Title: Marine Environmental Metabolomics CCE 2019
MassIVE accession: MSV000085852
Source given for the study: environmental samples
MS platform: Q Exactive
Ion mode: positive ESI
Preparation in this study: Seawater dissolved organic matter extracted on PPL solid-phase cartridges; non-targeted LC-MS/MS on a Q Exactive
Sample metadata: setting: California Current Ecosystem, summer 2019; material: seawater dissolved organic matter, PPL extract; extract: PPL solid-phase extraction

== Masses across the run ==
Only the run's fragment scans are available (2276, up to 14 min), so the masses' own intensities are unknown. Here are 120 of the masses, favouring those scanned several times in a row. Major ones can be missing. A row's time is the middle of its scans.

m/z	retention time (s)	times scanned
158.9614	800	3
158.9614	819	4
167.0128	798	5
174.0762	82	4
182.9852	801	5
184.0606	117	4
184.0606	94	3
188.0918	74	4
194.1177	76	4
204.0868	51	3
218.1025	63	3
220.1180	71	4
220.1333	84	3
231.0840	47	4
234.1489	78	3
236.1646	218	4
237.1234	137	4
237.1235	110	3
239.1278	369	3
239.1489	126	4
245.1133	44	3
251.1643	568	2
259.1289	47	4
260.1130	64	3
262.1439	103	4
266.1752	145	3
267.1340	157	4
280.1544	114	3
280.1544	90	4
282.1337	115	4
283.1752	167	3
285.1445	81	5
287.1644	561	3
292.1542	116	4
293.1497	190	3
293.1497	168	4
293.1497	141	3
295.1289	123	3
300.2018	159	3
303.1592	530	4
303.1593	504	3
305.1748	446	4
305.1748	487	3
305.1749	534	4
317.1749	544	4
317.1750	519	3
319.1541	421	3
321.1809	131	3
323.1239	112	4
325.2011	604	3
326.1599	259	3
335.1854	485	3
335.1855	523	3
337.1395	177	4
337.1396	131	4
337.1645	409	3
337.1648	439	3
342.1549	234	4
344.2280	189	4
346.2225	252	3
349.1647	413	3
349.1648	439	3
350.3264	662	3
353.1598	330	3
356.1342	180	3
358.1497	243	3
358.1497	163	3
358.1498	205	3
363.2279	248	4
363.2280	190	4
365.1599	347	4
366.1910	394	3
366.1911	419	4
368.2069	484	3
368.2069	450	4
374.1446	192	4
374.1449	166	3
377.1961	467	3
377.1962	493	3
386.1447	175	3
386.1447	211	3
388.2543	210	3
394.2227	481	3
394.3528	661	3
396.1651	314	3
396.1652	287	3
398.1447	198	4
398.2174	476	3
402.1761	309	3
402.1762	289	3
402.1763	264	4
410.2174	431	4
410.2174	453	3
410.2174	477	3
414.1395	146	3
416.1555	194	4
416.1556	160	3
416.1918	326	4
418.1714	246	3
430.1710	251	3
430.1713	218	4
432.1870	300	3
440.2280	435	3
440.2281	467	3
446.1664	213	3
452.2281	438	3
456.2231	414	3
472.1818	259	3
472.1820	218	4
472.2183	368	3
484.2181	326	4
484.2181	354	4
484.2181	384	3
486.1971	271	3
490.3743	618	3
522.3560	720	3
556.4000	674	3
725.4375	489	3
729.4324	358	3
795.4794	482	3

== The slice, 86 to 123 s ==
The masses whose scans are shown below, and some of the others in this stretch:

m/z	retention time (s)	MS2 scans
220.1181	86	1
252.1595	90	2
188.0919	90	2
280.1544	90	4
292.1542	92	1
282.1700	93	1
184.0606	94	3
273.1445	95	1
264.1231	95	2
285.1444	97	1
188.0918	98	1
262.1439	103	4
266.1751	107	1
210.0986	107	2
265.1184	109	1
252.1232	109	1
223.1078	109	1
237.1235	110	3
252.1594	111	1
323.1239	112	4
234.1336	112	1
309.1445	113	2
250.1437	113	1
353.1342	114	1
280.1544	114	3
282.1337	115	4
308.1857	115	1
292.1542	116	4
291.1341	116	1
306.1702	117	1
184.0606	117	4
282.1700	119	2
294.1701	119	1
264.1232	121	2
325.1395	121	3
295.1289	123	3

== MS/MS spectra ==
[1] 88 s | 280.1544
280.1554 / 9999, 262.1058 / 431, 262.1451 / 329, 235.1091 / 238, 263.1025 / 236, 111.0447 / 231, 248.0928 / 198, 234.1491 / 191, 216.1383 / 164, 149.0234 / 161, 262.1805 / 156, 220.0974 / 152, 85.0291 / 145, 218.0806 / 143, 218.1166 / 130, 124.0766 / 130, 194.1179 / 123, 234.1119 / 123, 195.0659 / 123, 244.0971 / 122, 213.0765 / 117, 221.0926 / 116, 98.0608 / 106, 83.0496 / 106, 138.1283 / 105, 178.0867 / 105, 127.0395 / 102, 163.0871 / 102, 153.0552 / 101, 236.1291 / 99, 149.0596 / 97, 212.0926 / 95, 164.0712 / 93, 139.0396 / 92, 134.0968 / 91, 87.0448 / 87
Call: Tentative composition C15H22NO4+.
Peak formulas, by exact mass:
- 83.0496 = C5H7O+ loss of C10H15NO3
- 85.0291 = C4H5O2+ loss of C11H17NO2
- 87.0448 = C4H7O2+ loss of C11H15NO2
- 98.0608 = C5H8NO+ loss of C10H14O3
- 111.0447 = C6H7O2+ loss of C9H15NO2
- 124.0766 = C7H10NO+ loss of C8H12O3
- 127.0395 = C6H7O3+ loss of C9H15NO
- 134.0968 = C9H12N+ loss of C6H10O4
- 138.1283 = C9H16N+ loss of C6H6O4
- 139.0396 = C7H7O3+ loss of C8H15NO
- 149.0234 = C8H5O3+ loss of C7H17NO
- 149.0596 = C9H9O2+ loss of C6H13NO2
- 153.0552 = C8H9O3+ loss of C7H13NO
- 164.0712 = C9H10NO2+ loss of C6H12O2
- 178.0867 = C10H12NO2+ loss of C5H10O2
- 194.1179 = C11H16NO2+ loss of C4H6O2
- 195.0659 = C10H11O4+ loss of C5H11N
- 212.0926 = C10H14NO4+ loss of C5H8
- 216.1383 = C14H18NO+ loss of CH2O2 + H2O
- 220.0974 = C12H14NO3+ loss of C3H8O
- 234.1491 = C14H20NO2+ loss of CH2O2
- 236.1291 = C13H18NO3+ loss of C2H4O
- 262.1451 = C15H20NO3+ loss of H2O
- 280.1554 = C15H22NO4+ (precursor)

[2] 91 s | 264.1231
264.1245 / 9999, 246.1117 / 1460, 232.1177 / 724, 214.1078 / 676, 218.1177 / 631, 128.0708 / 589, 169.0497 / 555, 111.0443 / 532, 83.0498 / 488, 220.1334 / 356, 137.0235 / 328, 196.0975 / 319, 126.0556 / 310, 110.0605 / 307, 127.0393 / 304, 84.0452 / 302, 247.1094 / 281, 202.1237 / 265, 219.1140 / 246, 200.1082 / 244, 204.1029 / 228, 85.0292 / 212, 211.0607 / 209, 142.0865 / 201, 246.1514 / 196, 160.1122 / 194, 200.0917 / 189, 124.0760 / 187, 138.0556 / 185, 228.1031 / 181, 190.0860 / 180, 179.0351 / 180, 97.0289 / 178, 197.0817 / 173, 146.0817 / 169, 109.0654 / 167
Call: Ion formula C14H18NO4+; adduct and structure open.
Peak formulas, by exact mass:
- 83.0498 = C5H7O+ loss of C9H11NO3
- 84.0452 = C4H6NO+ loss of C10H12O3
- 85.0292 = C4H5O2+ loss of C10H13NO2
- 97.0289 = C5H5O2+ loss of C9H13NO2
- 109.0654 = C7H9O+ loss of C7H9NO3
- 110.0605 = C6H8NO+ loss of C8H10O3
- 111.0443 = C6H7O2+ loss of C8H11NO2
- 124.0760 = C7H10NO+ loss of C7H8O3
- 126.0556 = C6H8NO2+ loss of C8H10O2
- 127.0393 = C6H7O3+ loss of C8H11NO
- 128.0708 = C6H10NO2+ loss of C8H8O2
- 137.0235 = C7H5O3+ loss of C7H13NO
- 138.0556 = C7H8NO2+ loss of C7H10O2
- 142.0865 = C7H12NO2+ loss of C7H6O2
- 146.0817 = C6H12NO3+ loss of C8H6O
- 160.1122 = C11H14N+ loss of C3H4O4
- 169.0497 = C8H9O4+ loss of C6H9N
- 179.0351 = C9H7O4+ loss of C5H11N
- 196.0975 = C10H14NO3+ loss of C4H4O
- 197.0817 = C10H13O4+ loss of C4H5N
- 200.0917 = C9H14NO4+ loss of C5H4
- 200.1082 = C13H14NO+ loss of CH2O2 + H2O
- 202.1237 = C13H16NO+ loss of CH2O3
- 204.1029 = C12H14NO2+ loss of C2H4O2
- 214.1078 = C10H16NO4+ loss of C4H2
- 218.1177 = C13H16NO2+ loss of CH2O2
- 220.1334 = C13H18NO2+ loss of CO2
- 228.1031 = C14H14NO2+ loss of 2 H2O
- 264.1245 = C14H18NO4+ (precursor)

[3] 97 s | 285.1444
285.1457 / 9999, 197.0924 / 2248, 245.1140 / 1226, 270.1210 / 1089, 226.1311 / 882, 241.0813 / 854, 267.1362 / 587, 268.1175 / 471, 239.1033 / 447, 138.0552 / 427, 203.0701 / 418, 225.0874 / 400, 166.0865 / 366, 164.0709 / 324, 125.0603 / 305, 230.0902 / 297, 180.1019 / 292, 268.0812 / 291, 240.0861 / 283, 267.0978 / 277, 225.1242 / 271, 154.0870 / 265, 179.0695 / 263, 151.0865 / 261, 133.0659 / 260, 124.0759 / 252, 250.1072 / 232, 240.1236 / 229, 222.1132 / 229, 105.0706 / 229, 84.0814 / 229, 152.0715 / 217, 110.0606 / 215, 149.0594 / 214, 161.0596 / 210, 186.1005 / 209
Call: [M+H]+ of C13H20N2O5; a weak lead is Palythene, CC=CNC1=C(OC)C(=NCC(=O)O)CC(O)(CO)C1 or something close to it. Class: Carboxylic acids and derivatives.
Candidates for C13H20N2O5 [M+H]+, with the chance of each:
- Palythene, CC=CNC1=C(OC)C(=NCC(=O)O)CC(O)(CO)C1 37%
- other 63%
Peak formulas, by exact mass:
- 84.0814 = C5H10N+
- 105.0706 = C8H9+ loss of C5H12N2O5
- 110.0606 = C6H8NO+ loss of C7H13NO4
- 124.0759 = C7H10NO+ loss of C6H11NO4
- 125.0603 = C7H9O2+ loss of C6H12N2O3
- 133.0659 = C9H9O+ loss of C4H12N2O4
- 138.0552 = C7H8NO2+ loss of C6H13NO3
- 149.0594 = C9H9O2+ loss of C4H12N2O3
- 151.0865 = C8H11N2O+ loss of C5H10O4
- 152.0715 = C8H10NO2+ loss of C5H11NO3
- 154.0870 = C8H12NO2+ loss of C5H9NO3
- 161.0596 = C10H9O2+
- 164.0709 = C9H10NO2+ loss of C4H11NO3
- 166.0865 = C9H12NO2+ loss of C4H9NO3
- 180.1019 = C10H14NO2+ loss of C3H7NO3
- 197.0924 = C9H13N2O3+ loss of C4H8O2
- 222.1132 = C12H16NO3+ loss of CH5NO2
- 225.0874 = C10H13N2O4+ loss of C3H8O
- 225.1242 = C11H17N2O3+ loss of C2H4O2
- 230.0902 = C9H14N2O5+•
- 239.1033 = C11H15N2O4+ loss of C2H6O
- 240.1236 = C12H18NO4+ loss of CH3NO
- 245.1140 = C10H17N2O5+ loss of C3H4
- 285.1457 = C13H21N2O5+ (precursor)

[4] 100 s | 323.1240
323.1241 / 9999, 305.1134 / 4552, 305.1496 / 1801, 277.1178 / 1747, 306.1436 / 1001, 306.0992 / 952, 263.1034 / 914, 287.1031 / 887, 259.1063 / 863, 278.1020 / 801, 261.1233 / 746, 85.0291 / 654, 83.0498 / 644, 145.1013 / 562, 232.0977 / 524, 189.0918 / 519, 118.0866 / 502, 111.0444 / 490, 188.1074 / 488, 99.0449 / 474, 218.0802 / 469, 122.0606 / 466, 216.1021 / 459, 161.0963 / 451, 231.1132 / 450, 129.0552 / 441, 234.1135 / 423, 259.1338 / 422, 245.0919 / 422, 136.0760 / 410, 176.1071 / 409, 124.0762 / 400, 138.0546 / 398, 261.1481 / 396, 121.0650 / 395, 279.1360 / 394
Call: Tentative composition C15H19N2O6+.
Peak formulas, by exact mass:
- 83.0498 = C5H7O+
- 85.0291 = C4H5O2+
- 99.0449 = C5H7O2+
- 111.0444 = C6H7O2+
- 118.0866 = C5H12NO2+
- 121.0650 = C8H9O+
- 122.0606 = C7H8NO+
- 124.0762 = C7H10NO+ loss of C8H9NO5
- 129.0552 = C6H9O3+ loss of C9H10N2O3
- 136.0760 = C8H10NO+ loss of C7H9NO5
- 138.0546 = C7H8NO2+ loss of C8H11NO4
- 161.0963 = C11H13O+ loss of C4H6N2O5
- 176.1071 = C11H14NO+ loss of C4H5NO5
- 188.1074 = C12H14NO+ loss of C3H5NO5
- 189.0918 = C12H13O2+ loss of C3H6N2O4
- 216.1021 = C13H14NO2+ loss of C2H5NO4
- 231.1132 = C13H15N2O2+ loss of C2H4O4
- 232.0977 = C13H14NO3+ loss of C2H5NO3
- 234.1135 = C13H16NO3+ loss of C2H3NO3
- 259.1063 = C11H17NO6+•
- 263.1034 = C13H15N2O4+ loss of C2H4O2
- 279.1360 = C14H19N2O4+ loss of CO2
- 287.1031 = C15H15N2O4+ loss of 2 H2O
- 305.1134 = C15H17N2O5+ loss of H2O
- 306.0992 = C15H16NO6+ loss of NH3
- 323.1241 = C15H19N2O6+ (precursor)

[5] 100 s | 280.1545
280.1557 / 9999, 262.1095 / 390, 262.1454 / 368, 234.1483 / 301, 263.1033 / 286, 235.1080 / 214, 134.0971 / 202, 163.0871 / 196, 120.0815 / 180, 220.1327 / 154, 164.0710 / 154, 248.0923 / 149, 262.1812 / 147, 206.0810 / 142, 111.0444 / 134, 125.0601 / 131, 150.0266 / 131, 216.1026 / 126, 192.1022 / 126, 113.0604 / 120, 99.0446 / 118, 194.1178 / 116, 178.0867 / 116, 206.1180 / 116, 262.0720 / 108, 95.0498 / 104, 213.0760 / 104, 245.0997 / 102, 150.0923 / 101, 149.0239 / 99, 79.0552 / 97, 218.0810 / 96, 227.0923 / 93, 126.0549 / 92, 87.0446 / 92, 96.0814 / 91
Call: Ion formula C15H22NO4+; adduct and structure open.

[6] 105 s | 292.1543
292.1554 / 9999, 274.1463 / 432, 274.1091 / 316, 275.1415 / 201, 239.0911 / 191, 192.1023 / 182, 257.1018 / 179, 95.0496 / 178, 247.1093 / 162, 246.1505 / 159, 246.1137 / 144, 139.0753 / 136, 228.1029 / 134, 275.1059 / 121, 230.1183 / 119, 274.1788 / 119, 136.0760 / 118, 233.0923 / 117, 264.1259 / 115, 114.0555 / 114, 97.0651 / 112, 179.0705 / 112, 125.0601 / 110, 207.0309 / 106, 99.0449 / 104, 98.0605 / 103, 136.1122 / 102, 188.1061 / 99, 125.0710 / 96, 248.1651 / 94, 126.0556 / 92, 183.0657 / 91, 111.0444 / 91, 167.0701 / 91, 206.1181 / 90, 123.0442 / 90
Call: Ion formula C16H22NO4+; adduct and structure open.
Peak formulas, by exact mass:
- 95.0496 = C6H7O+ loss of C10H15NO3
- 97.0651 = C6H9O+ loss of C10H13NO3
- 98.0605 = C5H8NO+ loss of C11H14O3
- 99.0449 = C5H7O2+ loss of C11H15NO2
- 111.0444 = C6H7O2+ loss of C10H15NO2
- 114.0555 = C5H8NO2+ loss of C11H14O2
- 123.0442 = C7H7O2+ loss of C9H15NO2
- 125.0601 = C7H9O2+ loss of C9H13NO2
- 126.0556 = C6H8NO2+ loss of C10H14O2
- 136.0760 = C8H10NO+ loss of C8H12O3
- 136.1122 = C9H14N+ loss of C7H8O4
- 139.0753 = C8H11O2+ loss of C8H11NO2
- 167.0701 = C9H11O3+ loss of C7H11NO
- 179.0705 = C10H11O3+ loss of C6H11NO
- 183.0657 = C9H11O4+ loss of C7H11N
- 192.1023 = C11H14NO2+ loss of C5H8O2
- 206.1181 = C12H16NO2+ loss of C4H6O2
- 228.1029 = C14H14NO2+
- 230.1183 = C14H16NO2+ loss of C2H6O2
- 246.1137 = C14H16NO3+ loss of C2H6O
- 246.1505 = C15H20NO2+ loss of CH2O2
- 248.1651 = C15H22NO2+ loss of CO2
- 292.1554 = C16H22NO4+ (precursor)

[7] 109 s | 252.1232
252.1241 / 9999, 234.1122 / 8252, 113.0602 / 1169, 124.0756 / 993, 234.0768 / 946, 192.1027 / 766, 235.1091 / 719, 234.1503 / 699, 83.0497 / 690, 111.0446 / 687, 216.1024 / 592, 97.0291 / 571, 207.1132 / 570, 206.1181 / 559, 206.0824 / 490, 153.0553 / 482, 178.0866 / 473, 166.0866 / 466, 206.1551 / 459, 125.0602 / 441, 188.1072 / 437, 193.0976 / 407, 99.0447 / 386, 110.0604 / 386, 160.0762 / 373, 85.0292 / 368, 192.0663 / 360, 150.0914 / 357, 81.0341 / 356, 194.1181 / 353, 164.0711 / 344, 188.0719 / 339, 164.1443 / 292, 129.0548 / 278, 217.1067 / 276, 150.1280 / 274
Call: C13H18NO4+; most likely C13H17NO4 as [M+H]+. No structure assigned.

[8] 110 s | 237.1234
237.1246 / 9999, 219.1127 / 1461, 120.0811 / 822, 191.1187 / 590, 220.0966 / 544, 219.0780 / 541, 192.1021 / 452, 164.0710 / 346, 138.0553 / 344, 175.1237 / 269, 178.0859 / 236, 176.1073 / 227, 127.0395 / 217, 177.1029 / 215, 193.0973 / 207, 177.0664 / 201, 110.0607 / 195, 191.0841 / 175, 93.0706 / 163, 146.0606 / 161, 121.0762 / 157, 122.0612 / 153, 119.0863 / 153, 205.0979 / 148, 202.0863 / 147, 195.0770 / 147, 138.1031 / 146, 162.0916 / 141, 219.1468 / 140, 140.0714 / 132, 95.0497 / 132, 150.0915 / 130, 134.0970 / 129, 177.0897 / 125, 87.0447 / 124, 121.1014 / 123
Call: Ion formula C12H17N2O3+; adduct and structure open.
Peak formulas, by exact mass:
- 87.0447 = C4H7O2+ loss of C8H10N2O
- 93.0706 = C7H9+ loss of C5H8N2O3
- 95.0497 = C6H7O+ loss of C6H10N2O2
- 110.0607 = C6H8NO+ loss of C6H9NO2
- 119.0863 = C9H11+ loss of C3H6N2O3
- 120.0811 = C8H10N+ loss of C4H7NO3
- 121.0762 = C7H9N2+ loss of C5H8O3
- 121.1014 = C9H13+ loss of C3H4N2O3
- 122.0612 = C7H8NO+ loss of C5H9NO2
- 127.0395 = C6H7O3+ loss of C6H10N2
- 134.0970 = C9H12N+ loss of C3H5NO3
- 138.0553 = C7H8NO2+ loss of C5H9NO
- 140.0714 = C7H10NO2+ loss of C5H7NO
- 146.0606 = C9H8NO+ loss of C3H9NO2
- 150.0915 = C9H12NO+ loss of C3H5NO2
- 162.0916 = C10H12NO+ loss of C2H5NO2
- 164.0710 = C9H10NO2+ loss of C3H7NO
- 175.1237 = C11H15N2+ loss of CH2O3
- 176.1073 = C11H14NO+ loss of CH3NO2
- 177.0664 = C9H9N2O2+ loss of C3H8O
- 177.1029 = C10H13N2O+ loss of C2H4O2
- 191.1187 = C11H15N2O+ loss of CH2O2
- 192.1021 = C11H14NO2+ loss of CH3NO
- 193.0973 = C10H13N2O2+ loss of C2H4O
- 195.0770 = C9H11N2O3+ loss of C3H6
- 202.0863 = C12H12NO2+ loss of H2O + NH3
- 205.0979 = C11H13N2O2+ loss of CH4O
- 237.1246 = C12H17N2O3+ (precursor)

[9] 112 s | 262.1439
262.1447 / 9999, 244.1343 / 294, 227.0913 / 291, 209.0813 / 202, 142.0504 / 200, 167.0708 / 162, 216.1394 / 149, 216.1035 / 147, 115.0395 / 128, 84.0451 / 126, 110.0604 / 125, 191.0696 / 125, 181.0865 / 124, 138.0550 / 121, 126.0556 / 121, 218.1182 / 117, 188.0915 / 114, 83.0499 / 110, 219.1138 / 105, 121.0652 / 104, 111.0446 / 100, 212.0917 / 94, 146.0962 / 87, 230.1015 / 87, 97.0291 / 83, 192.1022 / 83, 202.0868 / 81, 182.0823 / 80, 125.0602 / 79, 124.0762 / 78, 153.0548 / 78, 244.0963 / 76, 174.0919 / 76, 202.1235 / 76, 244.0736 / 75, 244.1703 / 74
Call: Tentative composition C15H20NO3+.
Peak formulas, by exact mass:
- 83.0499 = C5H7O+ loss of C10H13NO2
- 84.0451 = C4H6NO+ loss of C11H14O2
- 97.0291 = C5H5O2+ loss of C10H15NO
- 110.0604 = C6H8NO+ loss of C9H12O2
- 111.0446 = C6H7O2+ loss of C9H13NO
- 115.0395 = C5H7O3+ loss of C10H13N
- 121.0652 = C8H9O+ loss of C7H11NO2
- 124.0762 = C7H10NO+ loss of C8H10O2
- 125.0602 = C7H9O2+ loss of C8H11NO
- 126.0556 = C6H8NO2+ loss of C9H12O
- 138.0550 = C7H8NO2+ loss of C8H12O
- 142.0504 = C6H8NO3+ loss of C9H12
- 146.0962 = C10H12N+ loss of C5H8O3
- 153.0548 = C8H9O3+ loss of C7H11N
- 167.0708 = C9H11O3+ loss of C6H9N
- 174.0919 = C11H12NO+ loss of C4H8O2
- 181.0865 = C10H13O3+ loss of C5H7N
- 182.0823 = C9H12NO3+ loss of C6H8
- 192.1022 = C11H14NO2+ loss of C4H6O
- 202.0868 = C12H12NO2+ loss of C3H8O
- 202.1235 = C13H16NO+ loss of C2H4O2
- 216.1035 = C13H14NO2+ loss of C2H6O
- 216.1394 = C14H18NO+ loss of CH2O2
- 218.1182 = C13H16NO2+ loss of C2H4O
- 244.1343 = C15H18NO2+ loss of H2O
- 262.1447 = C15H20NO3+ (precursor)

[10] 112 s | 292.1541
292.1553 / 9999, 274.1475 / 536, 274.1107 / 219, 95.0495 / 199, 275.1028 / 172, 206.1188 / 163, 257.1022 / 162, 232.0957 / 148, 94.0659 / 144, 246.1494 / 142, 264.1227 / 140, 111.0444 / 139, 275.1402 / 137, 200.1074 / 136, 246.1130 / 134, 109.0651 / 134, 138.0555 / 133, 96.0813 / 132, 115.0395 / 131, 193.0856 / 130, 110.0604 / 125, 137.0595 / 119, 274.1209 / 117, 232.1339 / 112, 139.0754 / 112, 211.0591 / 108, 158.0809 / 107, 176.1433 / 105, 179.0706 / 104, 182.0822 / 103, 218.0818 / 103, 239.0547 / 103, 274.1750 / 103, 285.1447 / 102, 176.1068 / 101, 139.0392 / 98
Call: Tentative composition C16H22NO4+.
Candidates for C16H21NO4 [M+H]+, with the chance of each:
- 4-cyano-4-(3,4-dimethoxyphenyl)-5-methylhexanoic acid, COc1ccc(C(C#N)(CCC(=O)O)C(C)C)cc1OC 29%
- COc1ccc(C(=O)CCC2CCCC2=NO)cc1OC 3%
- other 68%
Peak formulas, by exact mass:
- 94.0659 = C6H8N+ loss of C10H14O4
- 95.0495 = C6H7O+ loss of C10H15NO3
- 96.0813 = C6H10N+ loss of C10H12O4
- 109.0651 = C7H9O+ loss of C9H13NO3
- 110.0604 = C6H8NO+ loss of C10H14O3
- 111.0444 = C6H7O2+ loss of C10H15NO2
- 115.0395 = C5H7O3+ loss of C11H15NO
- 137.0595 = C8H9O2+ loss of C8H13NO2
- 138.0555 = C7H8NO2+ loss of C9H14O2
- 139.0392 = C7H7O3+ loss of C9H15NO
- 139.0754 = C8H11O2+ loss of C8H11NO2
- 158.0809 = C7H12NO3+ loss of C9H10O
- 176.1068 = C11H14NO+ loss of C5H8O3
- 176.1433 = C12H18N+ loss of C4H4O4
- 179.0706 = C10H11O3+ loss of C6H11NO
- 182.0822 = C9H12NO3+ loss of C7H10O
- 200.1074 = C13H14NO+ loss of C3H8O3
- 206.1188 = C12H16NO2+ loss of C4H6O2
- 218.0818 = C12H12NO3+ loss of C4H10O
- 232.1339 = C14H18NO2+ loss of C2H4O2
- 246.1130 = C14H16NO3+ loss of C2H6O
- 246.1494 = C15H20NO2+ loss of CH2O2
- 274.1209 = C16H18O4+•
- 292.1553 = C16H22NO4+ (precursor)

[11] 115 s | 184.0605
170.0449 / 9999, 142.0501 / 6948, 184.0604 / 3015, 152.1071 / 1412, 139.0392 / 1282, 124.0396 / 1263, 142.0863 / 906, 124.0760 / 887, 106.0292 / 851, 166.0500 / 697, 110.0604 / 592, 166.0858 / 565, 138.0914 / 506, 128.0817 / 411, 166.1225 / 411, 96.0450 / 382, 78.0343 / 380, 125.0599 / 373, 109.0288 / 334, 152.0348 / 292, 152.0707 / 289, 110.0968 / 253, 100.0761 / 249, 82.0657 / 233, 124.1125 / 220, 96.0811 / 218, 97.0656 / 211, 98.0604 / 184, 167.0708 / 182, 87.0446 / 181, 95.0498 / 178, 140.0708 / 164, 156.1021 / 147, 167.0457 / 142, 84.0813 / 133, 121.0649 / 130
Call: Ion formula C8H10NO4+; adduct and structure open. Class: Pyridines and derivatives.
Peak formulas, by exact mass:
- 106.0292 = C6H4NO+ loss of C2H6O3
- 110.0604 = C6H8NO+ loss of C2H2O3
- 124.0396 = C6H6NO2+ loss of C2H4O2
- 139.0392 = C7H7O3+ loss of CH3NO
- 142.0501 = C6H8NO3+ loss of C2H2O
- 166.0500 = C8H8NO3+ loss of H2O
- 170.0449 = C7H8NO4+ loss of CH2
- 184.0604 = C8H10NO4+ (precursor)

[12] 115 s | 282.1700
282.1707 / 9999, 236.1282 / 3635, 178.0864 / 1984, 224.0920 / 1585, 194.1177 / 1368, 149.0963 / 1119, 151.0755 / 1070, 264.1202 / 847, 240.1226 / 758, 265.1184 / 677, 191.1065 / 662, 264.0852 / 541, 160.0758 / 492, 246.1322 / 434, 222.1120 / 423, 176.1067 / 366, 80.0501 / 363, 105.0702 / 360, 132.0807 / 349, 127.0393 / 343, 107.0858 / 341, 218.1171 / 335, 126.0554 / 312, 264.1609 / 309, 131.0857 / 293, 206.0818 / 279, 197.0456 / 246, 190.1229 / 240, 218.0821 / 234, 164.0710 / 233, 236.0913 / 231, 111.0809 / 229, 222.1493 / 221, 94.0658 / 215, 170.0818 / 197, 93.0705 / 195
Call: Ion formula C15H24NO4+; adduct and structure open.
Peak formulas, by exact mass:
- 80.0501 = C5H6N+
- 93.0705 = C7H9+ loss of C8H15NO4
- 94.0658 = C6H8N+ loss of C9H16O4
- 105.0702 = C8H9+ loss of C7H15NO4
- 107.0858 = C8H11+ loss of C7H13NO4
- 111.0809 = C7H11O+ loss of C8H13NO3
- 126.0554 = C6H8NO2+ loss of C9H16O2
- 127.0393 = C6H7O3+ loss of C9H17NO
- 131.0857 = C10H11+ loss of C5H13NO4
- 132.0807 = C9H10N+ loss of C6H14O4
- 149.0963 = C10H13O+ loss of C5H11NO3
- 151.0755 = C9H11O2+ loss of C6H13NO2
- 164.0710 = C9H10NO2+ loss of C6H14O2
- 170.0818 = C8H12NO3+ loss of C7H12O
- 178.0864 = C10H12NO2+ loss of C5H12O2
- 190.1229 = C12H16NO+ loss of C3H8O3
- 191.1065 = C12H15O2+ loss of C3H9NO2
- 194.1177 = C11H16NO2+ loss of C4H8O2
- 222.1493 = C13H20NO2+ loss of C2H4O2
- 224.0920 = C11H14NO4+ loss of C4H10
- 236.1282 = C13H18NO3+ loss of C2H6O
- 264.1609 = C15H22NO3+ loss of H2O
- 282.1707 = C15H24NO4+ (precursor)

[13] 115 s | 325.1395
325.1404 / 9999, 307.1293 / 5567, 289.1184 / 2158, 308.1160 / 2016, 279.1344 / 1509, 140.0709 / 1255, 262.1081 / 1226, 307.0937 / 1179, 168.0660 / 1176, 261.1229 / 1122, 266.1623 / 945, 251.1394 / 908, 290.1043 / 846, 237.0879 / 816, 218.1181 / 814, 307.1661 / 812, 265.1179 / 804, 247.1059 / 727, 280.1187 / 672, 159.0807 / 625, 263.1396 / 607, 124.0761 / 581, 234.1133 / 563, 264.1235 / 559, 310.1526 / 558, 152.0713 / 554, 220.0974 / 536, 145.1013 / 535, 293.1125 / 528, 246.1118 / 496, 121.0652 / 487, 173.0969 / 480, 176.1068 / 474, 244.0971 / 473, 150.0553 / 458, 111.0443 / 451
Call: C15H21N2O6+; most likely C15H20N2O6 as [M+H]+. No structure assigned.
Peak formulas, by exact mass:
- 111.0443 = C6H7O2+
- 121.0652 = C8H9O+
- 124.0761 = C7H10NO+
- 140.0709 = C7H10NO2+ loss of C8H11NO4
- 150.0553 = C8H8NO2+ loss of C7H13NO4
- 152.0713 = C8H10NO2+ loss of C7H11NO4
- 159.0807 = C11H11O+ loss of C4H10N2O5
- 168.0660 = C8H10NO3+ loss of C7H11NO3
- 173.0969 = C12H13O+ loss of C3H8N2O5
- 176.1068 = C11H14NO+ loss of C4H7NO5
- 218.1181 = C13H16NO2+ loss of C2H5NO4
- 220.0974 = C12H14NO3+ loss of C3H7NO3
- 234.1133 = C13H16NO3+ loss of C2H5NO3
- 237.0879 = C11H13N2O4+ loss of C4H8O2
- 244.0971 = C14H14NO3+
- 251.1394 = C13H19N2O3+ loss of C2H2O3
- 262.1081 = C14H16NO4+ loss of CH5NO2
- 263.1396 = C14H19N2O3+ loss of CH2O3
- 264.1235 = C14H18NO4+ loss of CH3NO2
- 279.1344 = C14H19N2O4+ loss of CH2O2
- 280.1187 = C14H18NO5+ loss of CH3NO
- 289.1184 = C15H17N2O4+ loss of 2 H2O
- 290.1043 = C15H16NO5+ loss of H2O + NH3
- 307.1293 = C15H19N2O5+ loss of H2O
- 325.1404 = C15H21N2O6+ (precursor)

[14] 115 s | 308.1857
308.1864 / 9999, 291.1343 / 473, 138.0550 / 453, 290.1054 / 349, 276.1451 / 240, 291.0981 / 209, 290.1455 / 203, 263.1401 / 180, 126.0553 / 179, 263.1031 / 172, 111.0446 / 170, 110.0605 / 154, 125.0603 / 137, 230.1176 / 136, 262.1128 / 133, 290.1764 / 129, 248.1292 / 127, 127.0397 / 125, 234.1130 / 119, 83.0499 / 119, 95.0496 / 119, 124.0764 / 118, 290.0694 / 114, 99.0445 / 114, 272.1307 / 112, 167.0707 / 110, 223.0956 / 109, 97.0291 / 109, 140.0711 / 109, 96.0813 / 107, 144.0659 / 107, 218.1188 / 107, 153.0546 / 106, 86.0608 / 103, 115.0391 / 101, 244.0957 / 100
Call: Tentative composition C17H26NO4+.
Candidates for C17H25NO4 [M+H]+, with the chance of each:
- 9-Methylstreptimidone, CC=CC(C)=CC(C)C(=O)CC(O)CC1CC(=O)NC(=O)C1 7%
- C=CCN=C(CCC)C1=C(O)C(C(=O)OC)C(C)(C)CC1=O 3%
- other 90%
Peak formulas, by exact mass:
- 83.0499 = C5H7O+
- 86.0608 = C4H8NO+
- 95.0496 = C6H7O+
- 96.0813 = C6H10N+
- 97.0291 = C5H5O2+
- 99.0445 = C5H7O2+
- 110.0605 = C6H8NO+ loss of C11H18O3
- 111.0446 = C6H7O2+ loss of C11H19NO2
- 115.0391 = C5H7O3+ loss of C12H19NO
- 124.0764 = C7H10NO+ loss of C10H16O3
- 125.0603 = C7H9O2+ loss of C10H17NO2
- 126.0553 = C6H8NO2+ loss of C11H18O2
- 127.0397 = C6H7O3+ loss of C11H19NO
- 138.0550 = C7H8NO2+ loss of C10H18O2
- 140.0711 = C7H10NO2+ loss of C10H16O2
- 144.0659 = C6H10NO3+ loss of C11H16O
- 153.0546 = C8H9O3+ loss of C9H17NO
- 167.0707 = C9H11O3+ loss of C8H15NO
- 218.1188 = C13H16NO2+ loss of C4H10O2
- 230.1176 = C14H16NO2+
- 234.1130 = C13H16NO3+ loss of C4H10O
- 248.1292 = C14H18NO3+ loss of C3H8O
- 290.1764 = C17H24NO3+ loss of H2O
- 308.1864 = C17H26NO4+ (precursor)

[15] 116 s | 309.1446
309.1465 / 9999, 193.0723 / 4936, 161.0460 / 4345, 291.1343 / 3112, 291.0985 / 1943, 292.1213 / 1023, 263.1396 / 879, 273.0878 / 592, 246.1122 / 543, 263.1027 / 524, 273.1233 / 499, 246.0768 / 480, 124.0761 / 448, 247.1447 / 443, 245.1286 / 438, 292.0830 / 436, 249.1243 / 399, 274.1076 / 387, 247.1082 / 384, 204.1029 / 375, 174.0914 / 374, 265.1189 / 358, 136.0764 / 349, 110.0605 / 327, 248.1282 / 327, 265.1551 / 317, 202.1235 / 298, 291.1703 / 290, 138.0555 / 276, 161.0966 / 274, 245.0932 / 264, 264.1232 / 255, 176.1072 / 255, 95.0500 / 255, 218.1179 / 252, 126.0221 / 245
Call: Tentative composition C15H21N2O5+.

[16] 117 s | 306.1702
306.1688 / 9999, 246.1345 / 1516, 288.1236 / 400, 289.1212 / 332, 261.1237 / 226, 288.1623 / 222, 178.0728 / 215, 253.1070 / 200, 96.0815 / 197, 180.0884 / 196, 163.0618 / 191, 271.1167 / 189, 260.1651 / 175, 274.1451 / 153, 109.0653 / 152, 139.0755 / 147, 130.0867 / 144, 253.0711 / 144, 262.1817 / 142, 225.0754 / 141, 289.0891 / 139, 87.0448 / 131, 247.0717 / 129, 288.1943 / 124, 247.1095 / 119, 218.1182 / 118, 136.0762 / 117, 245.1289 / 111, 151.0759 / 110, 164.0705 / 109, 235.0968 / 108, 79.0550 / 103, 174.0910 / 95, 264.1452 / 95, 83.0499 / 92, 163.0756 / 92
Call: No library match. Formula: undetermined. Losses from the precursor: CH4O to 274.1451, CH2O2 to 260.1651. By mass alone: 136.0762 C8H10NO+, 130.0867 C6H12NO2+, 109.0653 C7H9O+, 96.0815 C6H10N+, 87.0448 C4H7O2+, 83.0499 C5H7O+, 79.0550 C6H7+.

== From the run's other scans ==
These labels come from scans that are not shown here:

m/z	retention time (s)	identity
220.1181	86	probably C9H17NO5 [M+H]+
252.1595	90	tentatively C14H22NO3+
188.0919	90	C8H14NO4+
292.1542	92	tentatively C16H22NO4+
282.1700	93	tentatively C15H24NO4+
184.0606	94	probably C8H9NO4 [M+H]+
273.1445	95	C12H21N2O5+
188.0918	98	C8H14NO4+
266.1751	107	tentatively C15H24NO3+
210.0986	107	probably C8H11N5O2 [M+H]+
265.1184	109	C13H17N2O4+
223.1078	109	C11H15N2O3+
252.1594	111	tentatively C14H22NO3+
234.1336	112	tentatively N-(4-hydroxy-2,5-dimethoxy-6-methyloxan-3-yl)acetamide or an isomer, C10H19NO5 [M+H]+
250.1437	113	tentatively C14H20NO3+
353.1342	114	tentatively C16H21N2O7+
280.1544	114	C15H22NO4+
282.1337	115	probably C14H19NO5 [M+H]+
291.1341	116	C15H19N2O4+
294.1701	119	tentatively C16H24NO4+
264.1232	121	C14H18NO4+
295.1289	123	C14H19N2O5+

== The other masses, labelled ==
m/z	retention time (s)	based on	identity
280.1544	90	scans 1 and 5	tentatively C15H22NO4+
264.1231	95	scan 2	C14H18NO4+
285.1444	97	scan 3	tentatively Palythene or an isomer, C13H20N2O5 [M+H]+
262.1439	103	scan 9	tentatively C15H20NO3+
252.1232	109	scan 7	probably C13H17NO4 [M+H]+
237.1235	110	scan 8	C12H17N2O3+
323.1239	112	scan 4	tentatively C15H19N2O6+
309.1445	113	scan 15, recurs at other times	tentatively C15H21N2O5+ (perhaps background, or a peak's tail)
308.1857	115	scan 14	tentatively C17H26NO4+
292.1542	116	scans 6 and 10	C16H22NO4+
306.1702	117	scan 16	unknown
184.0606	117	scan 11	C8H10NO4+
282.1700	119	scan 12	C15H24NO4+
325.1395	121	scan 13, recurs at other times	probably C15H20N2O6 [M+H]+ (perhaps background, or a peak's tail)